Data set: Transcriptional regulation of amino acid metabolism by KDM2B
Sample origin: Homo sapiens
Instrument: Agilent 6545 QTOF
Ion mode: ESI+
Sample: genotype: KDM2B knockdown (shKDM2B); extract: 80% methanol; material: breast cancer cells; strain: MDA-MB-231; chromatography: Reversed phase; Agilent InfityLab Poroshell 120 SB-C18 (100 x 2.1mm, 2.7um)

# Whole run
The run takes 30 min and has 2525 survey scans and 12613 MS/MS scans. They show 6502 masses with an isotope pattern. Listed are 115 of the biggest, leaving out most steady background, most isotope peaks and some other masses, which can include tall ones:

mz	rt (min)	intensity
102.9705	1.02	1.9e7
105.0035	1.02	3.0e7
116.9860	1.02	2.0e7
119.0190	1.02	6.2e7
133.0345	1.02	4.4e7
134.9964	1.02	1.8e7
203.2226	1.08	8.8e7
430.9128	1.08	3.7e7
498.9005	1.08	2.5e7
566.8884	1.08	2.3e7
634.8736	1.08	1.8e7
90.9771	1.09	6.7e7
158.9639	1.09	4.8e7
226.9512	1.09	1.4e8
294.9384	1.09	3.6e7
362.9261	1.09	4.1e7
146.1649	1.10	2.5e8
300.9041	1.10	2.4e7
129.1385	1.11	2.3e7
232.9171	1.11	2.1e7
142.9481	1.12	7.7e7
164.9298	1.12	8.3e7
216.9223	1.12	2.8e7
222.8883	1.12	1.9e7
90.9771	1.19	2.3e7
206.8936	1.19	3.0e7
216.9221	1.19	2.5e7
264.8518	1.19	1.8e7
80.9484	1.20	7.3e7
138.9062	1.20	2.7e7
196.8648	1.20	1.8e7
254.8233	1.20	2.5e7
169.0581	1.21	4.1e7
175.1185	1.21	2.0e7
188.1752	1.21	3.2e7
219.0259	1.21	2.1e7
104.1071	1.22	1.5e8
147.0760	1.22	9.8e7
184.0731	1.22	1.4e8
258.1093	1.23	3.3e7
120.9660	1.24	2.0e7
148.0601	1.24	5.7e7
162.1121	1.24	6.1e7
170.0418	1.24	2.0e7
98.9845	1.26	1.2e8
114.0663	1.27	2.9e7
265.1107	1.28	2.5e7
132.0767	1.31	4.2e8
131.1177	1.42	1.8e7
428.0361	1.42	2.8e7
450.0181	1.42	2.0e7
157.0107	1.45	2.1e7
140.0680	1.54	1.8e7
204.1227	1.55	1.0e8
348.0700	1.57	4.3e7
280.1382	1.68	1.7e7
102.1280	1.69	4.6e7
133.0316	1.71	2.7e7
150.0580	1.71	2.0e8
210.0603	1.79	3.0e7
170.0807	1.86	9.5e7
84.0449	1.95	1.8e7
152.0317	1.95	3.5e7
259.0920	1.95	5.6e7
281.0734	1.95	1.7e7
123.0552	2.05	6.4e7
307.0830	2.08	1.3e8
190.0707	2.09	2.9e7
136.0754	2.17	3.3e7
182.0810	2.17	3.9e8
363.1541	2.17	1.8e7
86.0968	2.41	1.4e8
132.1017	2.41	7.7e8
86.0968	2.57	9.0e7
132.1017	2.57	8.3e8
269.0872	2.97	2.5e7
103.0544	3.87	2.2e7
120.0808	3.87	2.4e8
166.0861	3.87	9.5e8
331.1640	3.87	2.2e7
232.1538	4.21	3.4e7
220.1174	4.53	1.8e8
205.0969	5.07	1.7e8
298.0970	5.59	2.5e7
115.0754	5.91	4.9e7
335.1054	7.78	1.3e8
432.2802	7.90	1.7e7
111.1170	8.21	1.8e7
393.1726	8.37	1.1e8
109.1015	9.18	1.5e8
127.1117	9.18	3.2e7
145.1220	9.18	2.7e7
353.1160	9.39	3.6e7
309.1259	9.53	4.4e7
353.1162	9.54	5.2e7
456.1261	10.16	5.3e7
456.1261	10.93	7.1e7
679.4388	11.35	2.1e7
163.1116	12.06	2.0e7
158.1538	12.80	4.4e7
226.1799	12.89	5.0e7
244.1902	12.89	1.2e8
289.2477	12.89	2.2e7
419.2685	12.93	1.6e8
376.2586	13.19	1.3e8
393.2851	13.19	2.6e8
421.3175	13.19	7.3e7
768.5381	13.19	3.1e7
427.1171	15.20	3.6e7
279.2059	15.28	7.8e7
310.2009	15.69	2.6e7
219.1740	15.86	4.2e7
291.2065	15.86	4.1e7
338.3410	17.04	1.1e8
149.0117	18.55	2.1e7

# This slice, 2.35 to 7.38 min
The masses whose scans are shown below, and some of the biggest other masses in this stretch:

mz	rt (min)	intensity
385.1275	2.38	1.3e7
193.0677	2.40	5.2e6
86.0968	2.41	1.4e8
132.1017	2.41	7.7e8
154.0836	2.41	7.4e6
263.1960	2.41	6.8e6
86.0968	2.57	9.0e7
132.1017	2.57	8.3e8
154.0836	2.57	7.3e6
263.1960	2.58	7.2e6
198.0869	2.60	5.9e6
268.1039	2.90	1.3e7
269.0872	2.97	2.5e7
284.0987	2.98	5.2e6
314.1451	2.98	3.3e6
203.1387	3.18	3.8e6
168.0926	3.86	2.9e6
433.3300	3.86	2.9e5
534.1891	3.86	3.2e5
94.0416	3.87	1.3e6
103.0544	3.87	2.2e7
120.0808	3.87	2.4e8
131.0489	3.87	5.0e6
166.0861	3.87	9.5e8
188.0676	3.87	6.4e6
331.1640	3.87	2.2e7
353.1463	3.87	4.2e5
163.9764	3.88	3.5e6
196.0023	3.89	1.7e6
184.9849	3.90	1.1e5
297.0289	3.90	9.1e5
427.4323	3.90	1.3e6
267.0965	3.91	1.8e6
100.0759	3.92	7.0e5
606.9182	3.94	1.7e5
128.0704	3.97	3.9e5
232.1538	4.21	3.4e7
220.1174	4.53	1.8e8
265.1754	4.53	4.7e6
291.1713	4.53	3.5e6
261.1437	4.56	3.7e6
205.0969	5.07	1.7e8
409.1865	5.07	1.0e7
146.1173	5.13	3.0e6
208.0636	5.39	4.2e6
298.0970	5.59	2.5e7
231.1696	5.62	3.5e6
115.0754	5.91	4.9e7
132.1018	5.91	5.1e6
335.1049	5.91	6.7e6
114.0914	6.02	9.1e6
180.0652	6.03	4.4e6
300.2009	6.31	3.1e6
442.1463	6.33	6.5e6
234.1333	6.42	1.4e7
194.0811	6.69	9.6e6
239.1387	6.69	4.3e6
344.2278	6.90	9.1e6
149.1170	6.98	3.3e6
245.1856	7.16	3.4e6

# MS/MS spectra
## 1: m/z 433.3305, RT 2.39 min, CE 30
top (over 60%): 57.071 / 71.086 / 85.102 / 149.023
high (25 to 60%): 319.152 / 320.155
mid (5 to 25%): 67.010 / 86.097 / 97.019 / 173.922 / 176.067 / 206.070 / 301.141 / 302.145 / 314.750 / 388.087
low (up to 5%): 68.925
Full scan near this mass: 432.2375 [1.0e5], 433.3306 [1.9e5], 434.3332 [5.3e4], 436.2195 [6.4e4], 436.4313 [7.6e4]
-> Likely formula C27H44O4 ([M+H]+, ion C27H45O4+). Estimated probability 0.85. Class: Benzene and substituted derivatives. A better scan would help confirm this.
Candidates for C27H44O4 [M+H]+, with the chance of each: CC(C)CCCCCCCOC(=O)c1ccccc1C(=O)OCCCCCCC(C)C (12%) | 2-O-decyl 1-O-nonyl benzene-1,2-dicarboxylate, CCCCCCCCCCOC(=O)c1ccccc1C(=O)OCCCCCCCCC (8%) | none of these (80%)

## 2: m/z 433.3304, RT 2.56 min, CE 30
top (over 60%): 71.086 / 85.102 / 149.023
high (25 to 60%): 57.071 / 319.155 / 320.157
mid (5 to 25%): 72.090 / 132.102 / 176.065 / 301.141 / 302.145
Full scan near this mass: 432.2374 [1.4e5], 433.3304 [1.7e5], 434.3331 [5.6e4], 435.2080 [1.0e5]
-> Likely formula C27H44O4 ([M+H]+, ion C27H45O4+). Estimated probability 0.85. Class: Benzene and substituted derivatives. A better scan would help confirm this.
Candidates for C27H44O4 [M+H]+, with the chance of each: CC(C)CCCCCCCOC(=O)c1ccccc1C(=O)OCCCCCCC(C)C (12%) | 2-O-decyl 1-O-nonyl benzene-1,2-dicarboxylate, CCCCCCCCCCOC(=O)c1ccccc1C(=O)OCCCCCCCCC (8%) | none of these (80%)

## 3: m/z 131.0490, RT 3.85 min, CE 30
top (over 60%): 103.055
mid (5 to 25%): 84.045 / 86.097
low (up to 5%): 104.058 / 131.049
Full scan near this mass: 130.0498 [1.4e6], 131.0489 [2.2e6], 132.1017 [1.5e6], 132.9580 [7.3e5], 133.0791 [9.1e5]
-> The ion is C9H7O+. Estimated probability 1.00.

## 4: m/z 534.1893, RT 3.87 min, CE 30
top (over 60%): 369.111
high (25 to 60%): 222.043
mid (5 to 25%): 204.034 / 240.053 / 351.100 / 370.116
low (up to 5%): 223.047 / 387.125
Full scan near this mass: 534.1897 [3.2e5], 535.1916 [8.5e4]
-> Ranked ion formulas (unconfirmed): C25H32N3O8S+ 0.26.

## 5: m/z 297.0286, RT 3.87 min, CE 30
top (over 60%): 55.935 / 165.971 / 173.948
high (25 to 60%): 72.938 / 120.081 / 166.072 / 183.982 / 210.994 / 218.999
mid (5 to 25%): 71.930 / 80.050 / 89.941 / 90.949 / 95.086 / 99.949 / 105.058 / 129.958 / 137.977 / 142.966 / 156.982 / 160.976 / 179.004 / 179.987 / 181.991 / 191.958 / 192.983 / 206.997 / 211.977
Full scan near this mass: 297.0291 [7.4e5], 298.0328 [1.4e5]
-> Likely inorganic or metal-containing ion. Estimated probability 0.80.

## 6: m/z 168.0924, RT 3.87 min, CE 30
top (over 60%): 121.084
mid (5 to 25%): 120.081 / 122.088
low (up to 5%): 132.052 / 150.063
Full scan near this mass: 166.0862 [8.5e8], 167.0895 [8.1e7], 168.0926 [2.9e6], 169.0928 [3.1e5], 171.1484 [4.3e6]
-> Best ion formula, uncertain: C9H12NO2+. What was isolated is the M+2 isotope of that ion.

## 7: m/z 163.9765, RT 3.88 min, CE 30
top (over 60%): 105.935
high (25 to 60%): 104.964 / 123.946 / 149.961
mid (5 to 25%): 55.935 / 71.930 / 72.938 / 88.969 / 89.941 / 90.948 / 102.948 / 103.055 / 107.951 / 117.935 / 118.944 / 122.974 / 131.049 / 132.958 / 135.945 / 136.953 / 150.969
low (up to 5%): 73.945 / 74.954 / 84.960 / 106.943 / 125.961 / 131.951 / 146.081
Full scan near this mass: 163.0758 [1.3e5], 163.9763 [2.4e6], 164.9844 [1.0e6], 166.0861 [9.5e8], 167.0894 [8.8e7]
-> Likely inorganic or metal-containing ion. Estimated probability 0.80.

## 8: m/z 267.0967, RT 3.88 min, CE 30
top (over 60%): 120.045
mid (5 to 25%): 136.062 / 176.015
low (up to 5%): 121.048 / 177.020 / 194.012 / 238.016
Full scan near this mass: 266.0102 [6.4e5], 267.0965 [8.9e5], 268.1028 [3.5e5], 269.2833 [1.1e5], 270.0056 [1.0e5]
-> Fragments with one fitting formula: 136.062 C5H6N5+.

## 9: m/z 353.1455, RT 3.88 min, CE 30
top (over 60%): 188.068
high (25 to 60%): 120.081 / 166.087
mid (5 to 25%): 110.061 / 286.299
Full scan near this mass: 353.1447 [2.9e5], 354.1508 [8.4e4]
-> Best ion formula, uncertain: C18H22N2NaO4+. Another ion of the same compound would help confirm this. Estimated probability 0.52.

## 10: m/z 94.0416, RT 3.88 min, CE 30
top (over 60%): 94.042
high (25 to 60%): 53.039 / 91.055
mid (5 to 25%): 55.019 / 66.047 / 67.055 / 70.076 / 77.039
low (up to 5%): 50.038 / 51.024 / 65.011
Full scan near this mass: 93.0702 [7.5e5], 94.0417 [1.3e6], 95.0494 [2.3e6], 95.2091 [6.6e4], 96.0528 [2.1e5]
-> Losses from the precursor: CO to 66.047. Fragments with one fitting formula: 77.039 C6H5+.

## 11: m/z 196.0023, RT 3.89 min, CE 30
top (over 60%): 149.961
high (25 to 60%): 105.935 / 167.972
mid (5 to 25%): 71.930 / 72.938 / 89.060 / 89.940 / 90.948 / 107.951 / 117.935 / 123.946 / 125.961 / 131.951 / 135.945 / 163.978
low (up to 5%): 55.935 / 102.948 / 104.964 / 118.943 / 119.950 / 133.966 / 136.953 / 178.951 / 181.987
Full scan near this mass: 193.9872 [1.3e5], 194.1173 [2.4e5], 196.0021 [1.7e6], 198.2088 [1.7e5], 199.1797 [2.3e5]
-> Likely inorganic or metal-containing ion. Estimated probability 0.80.

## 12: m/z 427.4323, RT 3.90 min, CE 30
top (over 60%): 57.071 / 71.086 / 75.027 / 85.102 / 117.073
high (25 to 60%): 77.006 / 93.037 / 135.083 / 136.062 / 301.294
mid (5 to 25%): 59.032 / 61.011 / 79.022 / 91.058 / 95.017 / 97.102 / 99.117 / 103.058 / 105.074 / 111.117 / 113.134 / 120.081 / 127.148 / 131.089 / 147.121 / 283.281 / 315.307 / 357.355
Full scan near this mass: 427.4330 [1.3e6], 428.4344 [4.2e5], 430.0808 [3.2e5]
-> Fragments with one fitting formula: 136.062 C5H6N5+, 99.117 C7H15+, 97.102 C7H13+, 85.102 C6H13+, 71.086 C5H11+. Often a marker: 136.062 (protonated adenine); isomers are possible.

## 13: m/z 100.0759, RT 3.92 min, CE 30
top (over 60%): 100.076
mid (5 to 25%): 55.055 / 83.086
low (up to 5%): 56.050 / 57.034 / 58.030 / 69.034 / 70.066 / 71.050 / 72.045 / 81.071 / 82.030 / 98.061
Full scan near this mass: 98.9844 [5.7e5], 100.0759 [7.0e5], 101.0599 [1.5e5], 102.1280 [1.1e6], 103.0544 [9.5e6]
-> Losses from the precursor: C2H4 to 72.045, CH5N to 69.034, C3H6 to 58.030, CH3NO to 55.055. Best ion formula, uncertain: C5H10NO+. Estimated probability 0.85.

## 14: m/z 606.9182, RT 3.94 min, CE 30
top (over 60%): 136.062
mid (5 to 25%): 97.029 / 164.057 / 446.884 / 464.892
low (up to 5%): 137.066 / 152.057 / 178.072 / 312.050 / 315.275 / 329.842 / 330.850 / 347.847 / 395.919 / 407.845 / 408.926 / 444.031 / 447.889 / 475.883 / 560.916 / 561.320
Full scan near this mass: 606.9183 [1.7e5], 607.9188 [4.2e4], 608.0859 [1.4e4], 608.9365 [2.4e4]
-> Fragments with one fitting formula: 164.057 C6H6N5O+, 136.062 C5H6N5+, 97.029 C5H5O2+. Often a marker: 136.062 (protonated adenine); isomers are possible.

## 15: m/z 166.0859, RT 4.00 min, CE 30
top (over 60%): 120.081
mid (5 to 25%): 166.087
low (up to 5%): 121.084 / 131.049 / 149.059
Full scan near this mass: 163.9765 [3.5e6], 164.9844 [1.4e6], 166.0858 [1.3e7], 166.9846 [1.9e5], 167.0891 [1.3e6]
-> Neutral formula C9H11NO2 ([M+H]+); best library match Phenylalanine, SMILES NC(Cc1ccccc1)C(=O)O. Class: Carboxylic acids and derivatives.

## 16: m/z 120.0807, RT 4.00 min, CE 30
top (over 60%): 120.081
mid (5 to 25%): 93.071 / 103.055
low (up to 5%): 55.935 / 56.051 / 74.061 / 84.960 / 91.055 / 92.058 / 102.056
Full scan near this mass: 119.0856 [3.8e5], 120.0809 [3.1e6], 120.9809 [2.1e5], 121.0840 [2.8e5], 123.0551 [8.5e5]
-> Appears at about the same time as scan 15, whose fragments include this mass, so it may be a piece formed before the scan. Going by this scan only: The ion is C8H10N+. Possibly formed in the source. Estimated probability 1.00.

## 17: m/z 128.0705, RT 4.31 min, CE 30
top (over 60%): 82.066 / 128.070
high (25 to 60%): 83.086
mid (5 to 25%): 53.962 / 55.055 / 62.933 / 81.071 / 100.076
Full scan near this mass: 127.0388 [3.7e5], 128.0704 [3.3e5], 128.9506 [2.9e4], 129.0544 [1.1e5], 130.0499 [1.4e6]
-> The ion is C6H10NO2+. Estimated probability 1.00.
Candidates, with the chance of each: O=C(O)C1=NCCCC1 as [M+H]+ (15%) | Isoguvacine, O=C(O)C1=CCNCC1 as [M+H]+ (7%) | O=C(O)C1CCC(O)CN1 as [M+H-H2O]+ (4%) | 4-Methylene-proline, C=C1CNC(C(=O)O)C1 as [M+H]+ (4%) | none of these (70%)

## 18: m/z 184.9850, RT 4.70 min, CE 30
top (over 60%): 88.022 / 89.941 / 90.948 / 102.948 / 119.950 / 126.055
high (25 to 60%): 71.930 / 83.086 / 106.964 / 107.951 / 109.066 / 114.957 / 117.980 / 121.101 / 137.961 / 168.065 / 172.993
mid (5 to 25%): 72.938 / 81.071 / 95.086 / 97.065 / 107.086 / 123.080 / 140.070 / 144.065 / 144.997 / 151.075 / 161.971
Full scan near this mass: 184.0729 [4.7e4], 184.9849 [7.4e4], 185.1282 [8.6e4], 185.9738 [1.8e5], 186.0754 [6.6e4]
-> No annotation. The spectrum may be mixed.

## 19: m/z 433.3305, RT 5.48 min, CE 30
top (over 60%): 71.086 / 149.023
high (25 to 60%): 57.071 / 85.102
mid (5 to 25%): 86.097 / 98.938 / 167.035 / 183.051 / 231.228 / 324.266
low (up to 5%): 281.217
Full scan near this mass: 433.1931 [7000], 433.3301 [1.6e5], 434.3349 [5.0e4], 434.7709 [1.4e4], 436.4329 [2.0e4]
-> Likely formula C27H44O4 ([M+H]+, ion C27H45O4+). Estimated probability 0.91. Class: Benzene and substituted derivatives.
Candidates for C27H44O4 [M+H]+, with the chance of each: CC(C)CCCCCCCOC(=O)c1ccccc1C(=O)OCCCCCCC(C)C (14%) | 2-O-decyl 1-O-nonyl benzene-1,2-dicarboxylate, CCCCCCCCCCOC(=O)c1ccccc1C(=O)OCCCCCCCCC (9%) | none of these (77%)

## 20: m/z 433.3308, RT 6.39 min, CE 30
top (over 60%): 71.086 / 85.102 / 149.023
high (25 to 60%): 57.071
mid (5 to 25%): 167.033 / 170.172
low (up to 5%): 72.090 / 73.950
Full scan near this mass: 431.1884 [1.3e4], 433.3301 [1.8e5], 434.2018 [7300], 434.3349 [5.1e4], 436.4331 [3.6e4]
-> Fragments with one fitting formula: 85.102 C6H13+, 71.086 C5H11+.

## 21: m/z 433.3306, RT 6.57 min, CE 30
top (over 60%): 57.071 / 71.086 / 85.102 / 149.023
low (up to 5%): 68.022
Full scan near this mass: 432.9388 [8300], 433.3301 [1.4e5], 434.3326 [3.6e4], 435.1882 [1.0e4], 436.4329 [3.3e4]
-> Best ion formula, uncertain: C27H45O4+. The call may need more than this one scan. Estimated probability 0.77.

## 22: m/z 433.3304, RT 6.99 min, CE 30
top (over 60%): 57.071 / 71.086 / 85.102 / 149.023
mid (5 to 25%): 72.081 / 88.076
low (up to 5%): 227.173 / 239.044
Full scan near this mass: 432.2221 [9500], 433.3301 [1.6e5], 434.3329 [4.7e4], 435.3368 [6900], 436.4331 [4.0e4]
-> Likely formula C27H44O4 ([M+H]+, ion C27H45O4+). Estimated probability 0.92. Class: Benzene and substituted derivatives.
Candidates for C27H44O4 [M+H]+, with the chance of each: CC(C)CCCCCCCOC(=O)c1ccccc1C(=O)OCCCCCCC(C)C (14%) | 2-O-decyl 1-O-nonyl benzene-1,2-dicarboxylate, CCCCCCCCCCOC(=O)c1ccccc1C(=O)OCCCCCCCCC (9%) | none of these (77%)

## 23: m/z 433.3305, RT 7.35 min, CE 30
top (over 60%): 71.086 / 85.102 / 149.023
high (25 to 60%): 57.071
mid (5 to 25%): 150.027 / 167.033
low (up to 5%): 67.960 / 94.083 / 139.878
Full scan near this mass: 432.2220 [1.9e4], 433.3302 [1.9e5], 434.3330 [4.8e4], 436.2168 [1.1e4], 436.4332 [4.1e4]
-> [M+H]+ of C27H44O4; a weak lead is CCCCCCCCCCOC(=O)c1ccccc1C(=O)OCCC(C)CC(C)(C)C or something close to it. Estimated probability 0.52. Class: Benzene and substituted derivatives. A better scan would help confirm this.

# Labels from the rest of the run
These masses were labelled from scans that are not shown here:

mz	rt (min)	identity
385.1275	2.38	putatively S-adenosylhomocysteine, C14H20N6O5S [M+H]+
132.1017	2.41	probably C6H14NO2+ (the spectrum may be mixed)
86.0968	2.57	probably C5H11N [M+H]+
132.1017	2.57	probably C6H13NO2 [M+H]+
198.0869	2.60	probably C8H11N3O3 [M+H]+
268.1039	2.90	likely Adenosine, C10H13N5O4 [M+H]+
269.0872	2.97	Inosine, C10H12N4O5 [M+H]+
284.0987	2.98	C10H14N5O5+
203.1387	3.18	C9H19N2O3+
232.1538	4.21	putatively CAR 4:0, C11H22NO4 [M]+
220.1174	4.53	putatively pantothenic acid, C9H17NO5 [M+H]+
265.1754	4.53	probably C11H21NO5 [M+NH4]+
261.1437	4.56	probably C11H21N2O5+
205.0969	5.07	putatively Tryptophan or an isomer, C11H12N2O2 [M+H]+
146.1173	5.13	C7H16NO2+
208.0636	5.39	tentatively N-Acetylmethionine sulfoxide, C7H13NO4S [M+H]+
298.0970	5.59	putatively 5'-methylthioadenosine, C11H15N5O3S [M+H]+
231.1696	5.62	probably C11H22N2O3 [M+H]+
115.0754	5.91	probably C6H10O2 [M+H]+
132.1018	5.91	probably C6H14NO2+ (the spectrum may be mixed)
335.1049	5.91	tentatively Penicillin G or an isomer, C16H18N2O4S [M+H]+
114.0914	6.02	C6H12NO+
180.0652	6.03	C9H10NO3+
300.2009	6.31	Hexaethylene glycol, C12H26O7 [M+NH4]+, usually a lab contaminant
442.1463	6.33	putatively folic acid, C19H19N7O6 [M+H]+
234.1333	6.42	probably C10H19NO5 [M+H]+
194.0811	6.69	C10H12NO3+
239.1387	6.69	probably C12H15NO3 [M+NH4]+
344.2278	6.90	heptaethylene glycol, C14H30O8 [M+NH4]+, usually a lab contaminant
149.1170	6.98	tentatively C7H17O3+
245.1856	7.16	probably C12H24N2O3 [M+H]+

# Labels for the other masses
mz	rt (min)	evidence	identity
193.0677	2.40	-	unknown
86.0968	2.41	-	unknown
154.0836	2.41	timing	probably [M+Na]+ of the molecule that gives 132.1017 (C6H13NO2)
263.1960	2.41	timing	probably [2M+H]+ of the molecule that gives 132.1017 (C6H13NO2)
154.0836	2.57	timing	probably [M+Na]+ of the molecule that gives 132.1017 (C6H13NO2)
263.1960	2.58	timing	probably [2M+H]+ of the molecule that gives 132.1017 (C6H13NO2)
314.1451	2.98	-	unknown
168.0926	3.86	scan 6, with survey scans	probably an isotope peak of 166.0861
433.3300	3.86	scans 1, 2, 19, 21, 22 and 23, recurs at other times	tentatively CCCCCCCCCCOC(=O)c1ccccc1C(=O)OCCC(C)CC(C)(C)C or an isomer, C27H44O4 [M+H]+, usually a lab contaminant (perhaps background, or a peak's tail)
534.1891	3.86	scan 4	unknown
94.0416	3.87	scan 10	unknown
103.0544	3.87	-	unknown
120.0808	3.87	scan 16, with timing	C8H10N+, probably an in-source fragment of the molecule that gives 166.0861 (putatively Phenylalanine)
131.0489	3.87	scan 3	C9H7O+
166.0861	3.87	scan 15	putatively Phenylalanine, C9H11NO2 [M+H]+
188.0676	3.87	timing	probably [M+Na]+ of the molecule that gives 166.0861 (putatively Phenylalanine)
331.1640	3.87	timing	probably [2M+H]+ of the molecule that gives 166.0861 (putatively Phenylalanine)
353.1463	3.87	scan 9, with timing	probably [2M+Na]+ of the molecule that gives 166.0861 (putatively Phenylalanine)
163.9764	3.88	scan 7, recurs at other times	probably an inorganic or metal-containing ion (perhaps background, or a peak's tail)
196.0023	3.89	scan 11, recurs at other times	probably an inorganic or metal-containing ion (perhaps background, or a peak's tail)
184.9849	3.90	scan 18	unknown
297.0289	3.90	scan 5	probably an inorganic or metal-containing ion
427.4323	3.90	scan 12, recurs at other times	unknown (perhaps background, or a peak's tail)
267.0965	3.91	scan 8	unknown
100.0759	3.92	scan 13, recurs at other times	tentatively C5H10NO+ (perhaps background, or a peak's tail)
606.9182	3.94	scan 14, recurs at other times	unknown (perhaps background, or a peak's tail)
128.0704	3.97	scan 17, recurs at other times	C6H10NO2+ (perhaps background, or a peak's tail)
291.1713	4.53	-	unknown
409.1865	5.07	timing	probably [2M+H]+ of the molecule that gives 205.0969 (putatively Tryptophan or an isomer)

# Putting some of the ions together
- At 2.41 min, 3 masses probably come from one molecule, C6H13NO2: 132.1017 [M+H]+, 154.0836 [M+Na]+ and 263.1960 [2M+H]+.
- At 2.57 min, 3 masses probably come from one molecule, C6H13NO2: 132.1017 [M+H]+, 154.0836 [M+Na]+ and 263.1960 [2M+H]+.
- At 3.87 min, 5 masses probably come from one molecule, putatively Phenylalanine (C9H11NO2): 166.0861 [M+H]+, 188.0676 [M+Na]+, 331.1640 [2M+H]+, 353.1463 [2M+Na]+ and 120.0808 fragment.
- At 5.07 min, 2 masses probably come from one molecule, putatively Tryptophan or an isomer (C11H12N2O2): 205.0969 [M+H]+ and 409.1865 [2M+H]+.